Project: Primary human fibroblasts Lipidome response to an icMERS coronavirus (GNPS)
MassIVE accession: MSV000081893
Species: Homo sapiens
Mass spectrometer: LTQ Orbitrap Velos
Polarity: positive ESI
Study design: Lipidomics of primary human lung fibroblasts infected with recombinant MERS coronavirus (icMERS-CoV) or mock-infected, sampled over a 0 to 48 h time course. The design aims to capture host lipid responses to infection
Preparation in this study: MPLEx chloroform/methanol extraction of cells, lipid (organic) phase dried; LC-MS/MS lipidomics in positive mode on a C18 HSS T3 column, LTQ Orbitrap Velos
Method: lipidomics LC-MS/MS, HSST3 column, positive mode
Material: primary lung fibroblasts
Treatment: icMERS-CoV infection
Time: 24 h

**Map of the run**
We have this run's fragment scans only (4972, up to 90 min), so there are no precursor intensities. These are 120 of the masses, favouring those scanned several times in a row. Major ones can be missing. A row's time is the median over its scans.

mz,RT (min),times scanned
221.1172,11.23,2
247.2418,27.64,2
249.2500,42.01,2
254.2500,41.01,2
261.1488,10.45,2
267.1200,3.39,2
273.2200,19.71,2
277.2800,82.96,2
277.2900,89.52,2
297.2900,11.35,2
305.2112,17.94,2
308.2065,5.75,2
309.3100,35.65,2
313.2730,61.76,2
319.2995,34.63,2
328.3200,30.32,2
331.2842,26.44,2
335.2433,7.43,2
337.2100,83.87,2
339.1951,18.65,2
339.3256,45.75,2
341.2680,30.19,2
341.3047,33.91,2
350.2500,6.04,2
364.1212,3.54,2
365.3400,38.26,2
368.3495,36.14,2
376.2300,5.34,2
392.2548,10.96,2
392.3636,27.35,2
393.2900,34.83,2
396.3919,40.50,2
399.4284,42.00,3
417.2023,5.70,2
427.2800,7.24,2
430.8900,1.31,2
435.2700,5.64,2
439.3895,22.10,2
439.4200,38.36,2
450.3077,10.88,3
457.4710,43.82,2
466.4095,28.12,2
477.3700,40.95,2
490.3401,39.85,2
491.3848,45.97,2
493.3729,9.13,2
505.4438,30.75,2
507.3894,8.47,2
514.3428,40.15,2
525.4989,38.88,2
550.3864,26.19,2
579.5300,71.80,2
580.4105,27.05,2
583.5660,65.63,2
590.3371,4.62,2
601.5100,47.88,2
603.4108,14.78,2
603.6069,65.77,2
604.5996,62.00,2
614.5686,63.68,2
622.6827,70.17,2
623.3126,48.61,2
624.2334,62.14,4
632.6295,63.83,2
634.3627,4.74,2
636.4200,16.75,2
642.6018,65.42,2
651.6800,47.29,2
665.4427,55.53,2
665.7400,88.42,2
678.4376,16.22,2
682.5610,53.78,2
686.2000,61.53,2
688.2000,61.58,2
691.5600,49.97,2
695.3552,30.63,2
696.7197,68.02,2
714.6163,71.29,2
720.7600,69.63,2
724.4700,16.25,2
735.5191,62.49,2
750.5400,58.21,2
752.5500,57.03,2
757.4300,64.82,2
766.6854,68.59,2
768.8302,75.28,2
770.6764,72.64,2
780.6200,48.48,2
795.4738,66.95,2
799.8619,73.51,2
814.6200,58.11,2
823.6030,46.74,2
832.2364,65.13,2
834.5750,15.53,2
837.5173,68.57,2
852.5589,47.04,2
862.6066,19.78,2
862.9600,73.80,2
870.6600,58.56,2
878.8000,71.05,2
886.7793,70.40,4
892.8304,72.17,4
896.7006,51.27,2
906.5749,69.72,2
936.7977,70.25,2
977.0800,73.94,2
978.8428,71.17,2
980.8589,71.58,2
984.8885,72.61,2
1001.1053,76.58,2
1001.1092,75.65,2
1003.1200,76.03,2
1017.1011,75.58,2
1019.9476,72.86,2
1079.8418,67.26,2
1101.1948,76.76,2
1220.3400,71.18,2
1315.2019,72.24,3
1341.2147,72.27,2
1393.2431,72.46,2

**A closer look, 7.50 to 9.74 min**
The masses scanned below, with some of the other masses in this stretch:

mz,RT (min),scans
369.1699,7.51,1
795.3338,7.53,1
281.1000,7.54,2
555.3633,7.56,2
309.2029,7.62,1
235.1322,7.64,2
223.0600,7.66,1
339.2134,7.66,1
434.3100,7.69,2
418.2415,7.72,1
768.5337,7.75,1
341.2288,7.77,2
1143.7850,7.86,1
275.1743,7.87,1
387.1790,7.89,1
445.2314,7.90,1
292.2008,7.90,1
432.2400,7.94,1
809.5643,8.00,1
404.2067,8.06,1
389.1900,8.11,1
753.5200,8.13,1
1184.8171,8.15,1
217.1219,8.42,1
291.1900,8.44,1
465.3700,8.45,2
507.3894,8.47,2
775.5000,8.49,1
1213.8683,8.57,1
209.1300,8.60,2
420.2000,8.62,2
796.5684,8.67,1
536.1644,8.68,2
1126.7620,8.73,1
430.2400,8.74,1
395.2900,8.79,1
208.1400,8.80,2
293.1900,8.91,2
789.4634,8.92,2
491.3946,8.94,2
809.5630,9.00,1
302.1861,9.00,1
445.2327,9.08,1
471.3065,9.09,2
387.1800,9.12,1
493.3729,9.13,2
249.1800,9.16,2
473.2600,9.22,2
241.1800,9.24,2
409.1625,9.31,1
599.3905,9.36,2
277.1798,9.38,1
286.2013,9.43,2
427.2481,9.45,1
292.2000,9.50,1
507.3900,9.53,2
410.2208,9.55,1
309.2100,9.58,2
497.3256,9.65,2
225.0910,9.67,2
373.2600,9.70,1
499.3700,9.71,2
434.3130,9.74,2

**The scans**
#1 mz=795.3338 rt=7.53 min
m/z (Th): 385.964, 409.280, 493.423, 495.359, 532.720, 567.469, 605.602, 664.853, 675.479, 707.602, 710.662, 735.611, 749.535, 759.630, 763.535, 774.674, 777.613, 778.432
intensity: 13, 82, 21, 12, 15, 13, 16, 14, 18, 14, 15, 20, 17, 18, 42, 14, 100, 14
Ion formula probably C44H52NaO12+. Another ion of the same compound would help confirm this. Some main peaks are unassigned, so the spectrum may be mixed.

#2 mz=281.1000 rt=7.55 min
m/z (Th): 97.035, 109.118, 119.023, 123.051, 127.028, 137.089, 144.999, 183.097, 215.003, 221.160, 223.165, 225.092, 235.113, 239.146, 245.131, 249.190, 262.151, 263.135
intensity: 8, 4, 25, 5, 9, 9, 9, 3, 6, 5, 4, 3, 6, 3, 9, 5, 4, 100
Composition C14H17O6+; not identified further. A better scan would help confirm this. Some main peaks are unassigned, so the spectrum may be mixed.

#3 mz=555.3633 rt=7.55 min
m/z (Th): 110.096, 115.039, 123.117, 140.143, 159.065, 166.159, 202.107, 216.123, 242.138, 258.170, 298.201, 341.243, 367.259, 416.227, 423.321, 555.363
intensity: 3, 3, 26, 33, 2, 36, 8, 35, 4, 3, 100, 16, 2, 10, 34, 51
Precursor loses C5H8O4 to 423.321. By mass alone: 140.143 C9H18N+. Tentative formulas, best first: C29H51N2O8+, score 0.08. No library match.

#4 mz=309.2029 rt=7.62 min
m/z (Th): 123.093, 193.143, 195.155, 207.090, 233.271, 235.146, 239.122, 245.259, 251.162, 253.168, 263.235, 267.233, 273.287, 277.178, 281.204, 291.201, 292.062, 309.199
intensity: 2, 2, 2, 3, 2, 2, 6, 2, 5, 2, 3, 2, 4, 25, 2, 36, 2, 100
Precursor loses CH4O to 277.178. By mass alone: 123.093 C7H11N2+. No formula scored well. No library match.

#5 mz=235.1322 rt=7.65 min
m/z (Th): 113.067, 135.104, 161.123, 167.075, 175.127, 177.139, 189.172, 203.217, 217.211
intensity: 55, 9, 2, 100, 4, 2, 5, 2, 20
Composition C14H19O3+; not identified further. A better scan would help confirm this. Some main peaks are unassigned, so the spectrum may be mixed.

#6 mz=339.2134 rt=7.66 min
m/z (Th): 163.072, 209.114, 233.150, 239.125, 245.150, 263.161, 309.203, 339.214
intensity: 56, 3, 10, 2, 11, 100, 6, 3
Tentative formulas, best first: C14H31N2O7+, score 0.09. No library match.

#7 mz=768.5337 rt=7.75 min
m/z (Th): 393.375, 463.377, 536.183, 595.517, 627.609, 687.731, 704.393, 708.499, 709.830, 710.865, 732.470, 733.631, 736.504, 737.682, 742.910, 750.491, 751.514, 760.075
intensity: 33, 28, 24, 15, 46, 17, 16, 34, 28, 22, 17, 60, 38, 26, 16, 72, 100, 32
Precursor loses NH3 to 751.514, CH4O to 736.504. No formula scored well. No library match.

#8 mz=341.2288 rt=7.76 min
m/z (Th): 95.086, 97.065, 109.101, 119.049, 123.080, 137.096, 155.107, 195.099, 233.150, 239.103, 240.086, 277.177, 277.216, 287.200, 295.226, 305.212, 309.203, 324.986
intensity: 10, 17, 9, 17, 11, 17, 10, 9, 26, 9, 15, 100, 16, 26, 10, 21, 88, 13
Precursor loses CH4O to 309.203, CH2O2 + H2O to 277.216. No formula scored well. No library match.

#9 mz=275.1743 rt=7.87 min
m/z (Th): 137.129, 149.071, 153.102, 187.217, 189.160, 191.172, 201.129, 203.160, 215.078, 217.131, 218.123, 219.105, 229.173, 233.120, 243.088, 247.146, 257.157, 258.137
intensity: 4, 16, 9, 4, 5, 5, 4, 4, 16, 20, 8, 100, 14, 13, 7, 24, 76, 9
Ion formula probably C16H23N2O2+. Another ion of the same compound would help confirm this.

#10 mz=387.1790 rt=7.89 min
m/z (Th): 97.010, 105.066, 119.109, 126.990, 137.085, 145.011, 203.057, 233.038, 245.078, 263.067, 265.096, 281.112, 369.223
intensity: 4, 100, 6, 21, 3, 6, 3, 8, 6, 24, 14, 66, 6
Ion formula probably C22H27O6+. Another ion of the same compound would help confirm this. Some main peaks are unassigned, so the spectrum may be mixed.

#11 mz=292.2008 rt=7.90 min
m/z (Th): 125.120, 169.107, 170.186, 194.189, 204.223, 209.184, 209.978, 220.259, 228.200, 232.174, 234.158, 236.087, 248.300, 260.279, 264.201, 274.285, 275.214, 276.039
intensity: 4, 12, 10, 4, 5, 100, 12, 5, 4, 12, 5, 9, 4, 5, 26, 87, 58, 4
Composition C16H26N3O2+; not identified further. A better scan would help confirm this.

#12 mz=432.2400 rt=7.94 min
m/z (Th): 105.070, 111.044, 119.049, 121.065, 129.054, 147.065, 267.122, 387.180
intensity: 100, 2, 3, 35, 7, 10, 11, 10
Ion formula probably C24H34NO6+. A better scan would help confirm this.
Peak assignments:
  105.070 C8H9+
  121.065 C8H9O+
  129.054 C6H9O3+
  147.065 C6H11O4+
  267.122 C14H19O5+
  387.180 C22H27O6+ (loss of C2H7N)

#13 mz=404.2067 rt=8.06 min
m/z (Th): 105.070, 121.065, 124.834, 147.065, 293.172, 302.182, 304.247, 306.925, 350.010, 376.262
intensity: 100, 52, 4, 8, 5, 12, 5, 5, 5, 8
Likely formula C22H26O6 ([M+NH4]+, ion C22H30NO6+).
Peak assignments:
  105.070 C8H9+
  121.065 C8H9O+
  147.065 C6H11O4+
  293.172 C17H25O4+
Ranked candidates for C22H26O6 [M+NH4]+:
  Cc1ccc(C2OC3COC(c4ccc(C)cc4)OC3C(C(O)CO)O2)cc1 0.47
  Cc1ccc(C2OCC(C(O)C(O)C3COC(c4ccc(C)cc4)O3)O2)cc1 0.09
  Cc1ccccc1C1OC2COC(c3ccccc3C)OC2C(C(O)CO)O1 0.04
  Cc1ccc(C2OCC(C3OC(c4ccc(C)cc4)OC3C(O)CO)O2)cc1 0.03
  not listed 0.37

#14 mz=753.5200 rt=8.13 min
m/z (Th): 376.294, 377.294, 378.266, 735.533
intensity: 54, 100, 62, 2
Tentative formulas, best first: C46H74O6P+, score 0.11. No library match.

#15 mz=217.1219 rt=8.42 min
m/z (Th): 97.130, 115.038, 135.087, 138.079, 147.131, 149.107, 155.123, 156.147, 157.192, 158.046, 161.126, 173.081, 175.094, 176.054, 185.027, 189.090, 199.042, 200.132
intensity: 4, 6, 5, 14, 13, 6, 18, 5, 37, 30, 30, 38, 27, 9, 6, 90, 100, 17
Composition C14H17O2+; not identified further. A better scan would help confirm this. Some main peaks are unassigned, so the spectrum may be mixed.

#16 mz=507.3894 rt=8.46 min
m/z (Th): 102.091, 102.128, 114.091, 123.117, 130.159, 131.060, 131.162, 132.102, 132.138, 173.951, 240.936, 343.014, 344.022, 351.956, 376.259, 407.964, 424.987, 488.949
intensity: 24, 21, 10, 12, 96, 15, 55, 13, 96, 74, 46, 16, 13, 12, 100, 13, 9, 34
Ion formula probably C28H51N4O4+. A better scan would help confirm this.
Peak assignments:
  102.091 C5H12NO+
  102.128 C6H16N+
  114.091 C6H12NO+
  123.117 C9H15+
  130.159 C8H20N+
  131.060 C8H7N2+
  132.102 C6H14NO2+
  132.138 C7H18NO+
  376.259 C21H34N3O3+

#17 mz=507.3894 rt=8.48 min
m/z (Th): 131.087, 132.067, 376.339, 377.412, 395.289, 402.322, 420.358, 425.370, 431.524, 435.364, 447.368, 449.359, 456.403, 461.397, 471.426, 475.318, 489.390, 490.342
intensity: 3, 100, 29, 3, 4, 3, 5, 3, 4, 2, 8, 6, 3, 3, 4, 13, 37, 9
Ion formula probably C28H51N4O4+. A better scan would help confirm this.
Peak assignments:
  132.067 C5H10NO3+
  376.339 C21H46NO4+
  395.289 C22H39N2O4+
  420.358 C25H46N3O2+ (loss of C3H5NO2)
  447.368 C26H47N4O2+ (loss of C2H4O2)

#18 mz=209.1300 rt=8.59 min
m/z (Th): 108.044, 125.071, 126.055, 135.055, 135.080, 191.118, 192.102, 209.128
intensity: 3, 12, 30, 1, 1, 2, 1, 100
Composition C11H17N2O2+; not identified further.
Peak assignments:
  108.044 C6H6NO+
  125.071 C6H9N2O+ (loss of C5H8O)
  126.055 C6H8NO2+ (loss of C5H9N)
  135.055 C7H7N2O+ (loss of C4H10O)
  191.118 C11H15N2O+ (loss of H2O)
  209.128 precursor

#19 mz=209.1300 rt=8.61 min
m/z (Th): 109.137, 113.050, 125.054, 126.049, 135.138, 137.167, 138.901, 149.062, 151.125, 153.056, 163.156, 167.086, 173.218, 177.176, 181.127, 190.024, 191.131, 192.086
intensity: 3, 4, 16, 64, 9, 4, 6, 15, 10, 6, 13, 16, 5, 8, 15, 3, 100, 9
Composition C11H17N2O2+; not identified further. A better scan would help confirm this. Some main peaks are unassigned, so the spectrum may be mixed.

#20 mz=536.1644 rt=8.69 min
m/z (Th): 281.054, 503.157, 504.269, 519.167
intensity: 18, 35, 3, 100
Likely siloxane background ion. A better scan would help confirm this.

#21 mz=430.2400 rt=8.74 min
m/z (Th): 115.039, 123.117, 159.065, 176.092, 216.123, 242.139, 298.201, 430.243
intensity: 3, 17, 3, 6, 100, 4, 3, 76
[M+H]+ of C21H35NO8; best candidate, uncertain: COC(=O)CCC(=O)OCCN1C(C)(C)CC(OC(=O)CCC(=O)OC)CC1(C)C.
Peak assignments:
  123.117 C9H15+
  176.092 C7H14NO4+
  216.123 C10H18NO4+
  242.139 C12H20NO4+
  430.243 precursor
Ranked candidates for C21H35NO8 [M+H]+:
  COC(=O)CCC(=O)OCCN1C(C)(C)CC(OC(=O)CCC(=O)OC)CC1(C)C 0.69
  CC1(C)CC(OC(=O)CCCC(=O)O)CC(C)(C)N1CCOC(=O)CCCC(=O)O (in silico) 0.03
  not listed 0.28

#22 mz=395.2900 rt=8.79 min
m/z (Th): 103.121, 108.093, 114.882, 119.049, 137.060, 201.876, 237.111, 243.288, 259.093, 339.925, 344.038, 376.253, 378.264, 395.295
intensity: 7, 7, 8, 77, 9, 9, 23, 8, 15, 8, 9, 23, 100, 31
Precursor loses NH3 to 378.264. Tentative formulas, best first: C22H39N2O4+, score 0.54. If C22H39N2O4+: fragment formulas: 378.264 C22H36NO4+, 237.111 C13H17O4+, 137.060 C8H9O2+, 119.049 C8H7O+. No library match.

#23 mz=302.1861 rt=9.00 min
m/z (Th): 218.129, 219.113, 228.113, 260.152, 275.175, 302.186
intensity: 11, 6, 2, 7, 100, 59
Likely formula C17H23N3O2 ([M+H]+, ion C17H24N3O2+).
Peak assignments:
  218.129 C12H16N3O+ (loss of C5H8O)
  219.113 C12H15N2O2+ (loss of C5H9N)
  275.175 C16H23N2O2+ (loss of HCN)
  302.186 precursor

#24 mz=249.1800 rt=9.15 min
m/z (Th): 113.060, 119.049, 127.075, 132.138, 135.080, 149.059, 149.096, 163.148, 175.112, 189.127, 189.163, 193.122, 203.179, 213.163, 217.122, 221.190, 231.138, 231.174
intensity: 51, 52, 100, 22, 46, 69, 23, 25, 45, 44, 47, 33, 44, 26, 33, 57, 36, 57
By mass alone: 132.138 C7H18NO+. No formula scored well. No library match.

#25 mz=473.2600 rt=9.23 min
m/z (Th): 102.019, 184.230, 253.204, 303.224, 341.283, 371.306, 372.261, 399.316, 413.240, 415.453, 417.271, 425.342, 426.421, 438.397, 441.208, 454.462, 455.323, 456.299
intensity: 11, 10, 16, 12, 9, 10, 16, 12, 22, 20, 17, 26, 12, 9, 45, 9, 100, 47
Precursor loses C2H4O2 to 413.240. By mass alone: 102.019 C3H4NO3+. No formula scored well. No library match.

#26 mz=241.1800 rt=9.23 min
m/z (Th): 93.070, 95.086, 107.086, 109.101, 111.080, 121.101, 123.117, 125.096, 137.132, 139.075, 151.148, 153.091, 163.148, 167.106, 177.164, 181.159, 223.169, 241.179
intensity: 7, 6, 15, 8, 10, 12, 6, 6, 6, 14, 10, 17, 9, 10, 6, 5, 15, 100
Composition C14H25O3+; not identified further.
Peak assignments:
  93.070 C7H9+
  95.086 C7H11+
  107.086 C8H11+
  109.101 C8H13+
  111.080 C7H11O+
  121.101 C9H13+
  123.117 C9H15+
  125.096 C8H13O+
  137.132 C10H17+
  139.075 C8H11O2+
  151.148 C11H19+ (loss of C3H6O3)
  153.091 C9H13O2+ (loss of C5H12O)
  163.148 C12H19+ (loss of C2H6O3)
  167.106 C10H15O2+ (loss of C4H10O)
  177.164 C13H21+ (loss of CH2O2 + H2O)
  181.159 C12H21O+ (loss of C2H4O2)
  223.169 C14H23O2+ (loss of H2O)
  241.179 precursor

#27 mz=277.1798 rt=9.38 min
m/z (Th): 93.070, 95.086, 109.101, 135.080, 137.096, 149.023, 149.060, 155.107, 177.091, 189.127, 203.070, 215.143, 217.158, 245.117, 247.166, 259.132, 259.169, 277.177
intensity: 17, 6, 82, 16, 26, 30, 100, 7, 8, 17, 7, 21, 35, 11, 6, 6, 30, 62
Composition C17H25O3+; not identified further.
Peak assignments:
  93.070 C7H9+
  95.086 C7H11+
  109.101 C8H13+
  135.080 C9H11O+
  137.096 C9H13O+
  149.023 C8H5O3+
  149.060 C9H9O2+
  155.107 C9H15O2+
  177.091 C11H13O2+
  189.127 C13H17O+ (loss of C4H8O2)
  215.143 C15H19O+ (loss of C2H6O2)
  217.158 C15H21O+ (loss of C2H4O2)
  259.169 C17H23O2+ (loss of H2O)
  277.177 precursor

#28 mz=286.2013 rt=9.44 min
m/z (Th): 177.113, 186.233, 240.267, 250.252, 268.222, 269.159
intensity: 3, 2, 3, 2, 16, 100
Ion formula probably C15H28NO4+. A better scan would help confirm this. Some main peaks are unassigned, so the spectrum may be mixed.

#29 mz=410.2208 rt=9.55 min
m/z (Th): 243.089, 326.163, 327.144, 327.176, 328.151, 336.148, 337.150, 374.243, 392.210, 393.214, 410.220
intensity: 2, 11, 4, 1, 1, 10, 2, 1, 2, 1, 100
Ion formula probably C21H33ClN3O3+.
Peak assignments:
  243.089 C11H16ClN2O2+
  326.163 C16H25ClN3O2+ (loss of C5H8O)
  327.144 C16H24ClN2O3+ (loss of C5H9N)
  336.148 C17H23ClN3O2+ (loss of C4H10O)
  374.243 C21H32N3O3+ (loss of HCl)
  392.210 C21H31ClN3O2+ (loss of H2O)
  410.220 precursor

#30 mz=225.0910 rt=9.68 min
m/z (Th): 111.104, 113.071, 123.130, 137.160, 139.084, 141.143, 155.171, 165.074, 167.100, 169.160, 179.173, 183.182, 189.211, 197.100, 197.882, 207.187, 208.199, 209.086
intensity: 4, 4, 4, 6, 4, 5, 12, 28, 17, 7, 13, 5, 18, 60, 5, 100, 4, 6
Composition C15H13O2+; not identified further. A better scan would help confirm this. Some main peaks are unassigned, so the spectrum may be mixed.

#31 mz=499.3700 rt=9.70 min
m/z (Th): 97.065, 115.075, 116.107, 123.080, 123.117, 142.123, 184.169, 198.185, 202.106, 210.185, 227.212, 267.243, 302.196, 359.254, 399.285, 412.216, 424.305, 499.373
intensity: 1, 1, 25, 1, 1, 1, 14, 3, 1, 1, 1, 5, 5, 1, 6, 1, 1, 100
Likely formula C27H50N2O6 ([M+H]+, ion C27H51N2O6+).
Peak assignments:
  116.107 C6H14NO+
  123.080 C8H11O+
  123.117 C9H15+
  142.123 C8H16NO+
  184.169 C11H22NO+
  198.185 C12H24NO+
  267.243 C16H31N2O+
  302.196 C15H28NO5+
  359.254 C18H35N2O5+
  399.285 C21H39N2O5+
  499.373 precursor

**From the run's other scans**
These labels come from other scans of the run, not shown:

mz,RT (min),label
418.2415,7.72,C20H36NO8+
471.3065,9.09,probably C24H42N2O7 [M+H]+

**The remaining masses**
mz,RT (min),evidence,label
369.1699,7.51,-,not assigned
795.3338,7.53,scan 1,tentatively C44H52NaO12+ (the spectrum may be mixed)
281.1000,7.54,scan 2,probably C14H17O6+ (the spectrum may be mixed)
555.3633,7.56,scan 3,not assigned
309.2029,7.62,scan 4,not assigned
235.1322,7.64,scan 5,probably C14H19O3+ (the spectrum may be mixed)
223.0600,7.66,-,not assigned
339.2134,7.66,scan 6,not assigned
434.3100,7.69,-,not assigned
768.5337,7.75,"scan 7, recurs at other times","not assigned (perhaps background, or a peak's tail)"
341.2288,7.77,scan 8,not assigned
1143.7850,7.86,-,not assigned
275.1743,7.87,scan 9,tentatively C16H23N2O2+
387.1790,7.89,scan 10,tentatively C22H27O6+ (the spectrum may be mixed)
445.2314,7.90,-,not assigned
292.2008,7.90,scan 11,probably C16H26N3O2+
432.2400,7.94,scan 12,tentatively C24H34NO6+
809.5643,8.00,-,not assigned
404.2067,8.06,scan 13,probably C22H26O6 [M+NH4]+
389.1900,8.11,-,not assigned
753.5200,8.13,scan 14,not assigned
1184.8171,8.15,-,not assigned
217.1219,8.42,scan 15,probably C14H17O2+ (the spectrum may be mixed)
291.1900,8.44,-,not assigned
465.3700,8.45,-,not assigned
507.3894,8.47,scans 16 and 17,tentatively C28H51N4O4+
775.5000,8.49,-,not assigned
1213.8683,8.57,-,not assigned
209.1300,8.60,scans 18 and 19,C11H17N2O2+
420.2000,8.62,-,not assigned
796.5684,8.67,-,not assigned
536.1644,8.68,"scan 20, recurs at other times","probably a siloxane background ion (perhaps background, or a peak's tail)"
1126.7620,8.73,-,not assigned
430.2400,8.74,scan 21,"tentatively COC(=O)CCC(=O)OCCN1C(C)(C)CC(OC(=O)CCC(=O)OC)CC1(C)C, C21H35NO8 [M+H]+, usually a lab contaminant"
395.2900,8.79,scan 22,not assigned
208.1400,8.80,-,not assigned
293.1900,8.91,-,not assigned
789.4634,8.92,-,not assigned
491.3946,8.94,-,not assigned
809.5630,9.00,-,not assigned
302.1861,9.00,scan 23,probably C17H23N3O2 [M+H]+
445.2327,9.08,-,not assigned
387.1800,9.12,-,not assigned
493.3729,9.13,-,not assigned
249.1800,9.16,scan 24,not assigned
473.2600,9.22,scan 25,not assigned
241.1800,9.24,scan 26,C14H25O3+
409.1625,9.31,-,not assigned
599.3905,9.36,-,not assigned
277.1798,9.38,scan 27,C17H25O3+
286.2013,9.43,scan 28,tentatively C15H28NO4+ (the spectrum may be mixed)
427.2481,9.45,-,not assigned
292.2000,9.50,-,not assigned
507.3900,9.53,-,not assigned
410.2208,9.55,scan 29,tentatively C21H33ClN3O3+
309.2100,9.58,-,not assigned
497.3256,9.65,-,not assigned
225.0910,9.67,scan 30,probably C15H13O2+ (the spectrum may be mixed)
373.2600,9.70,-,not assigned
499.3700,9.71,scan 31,probably C27H50N2O6 [M+H]+
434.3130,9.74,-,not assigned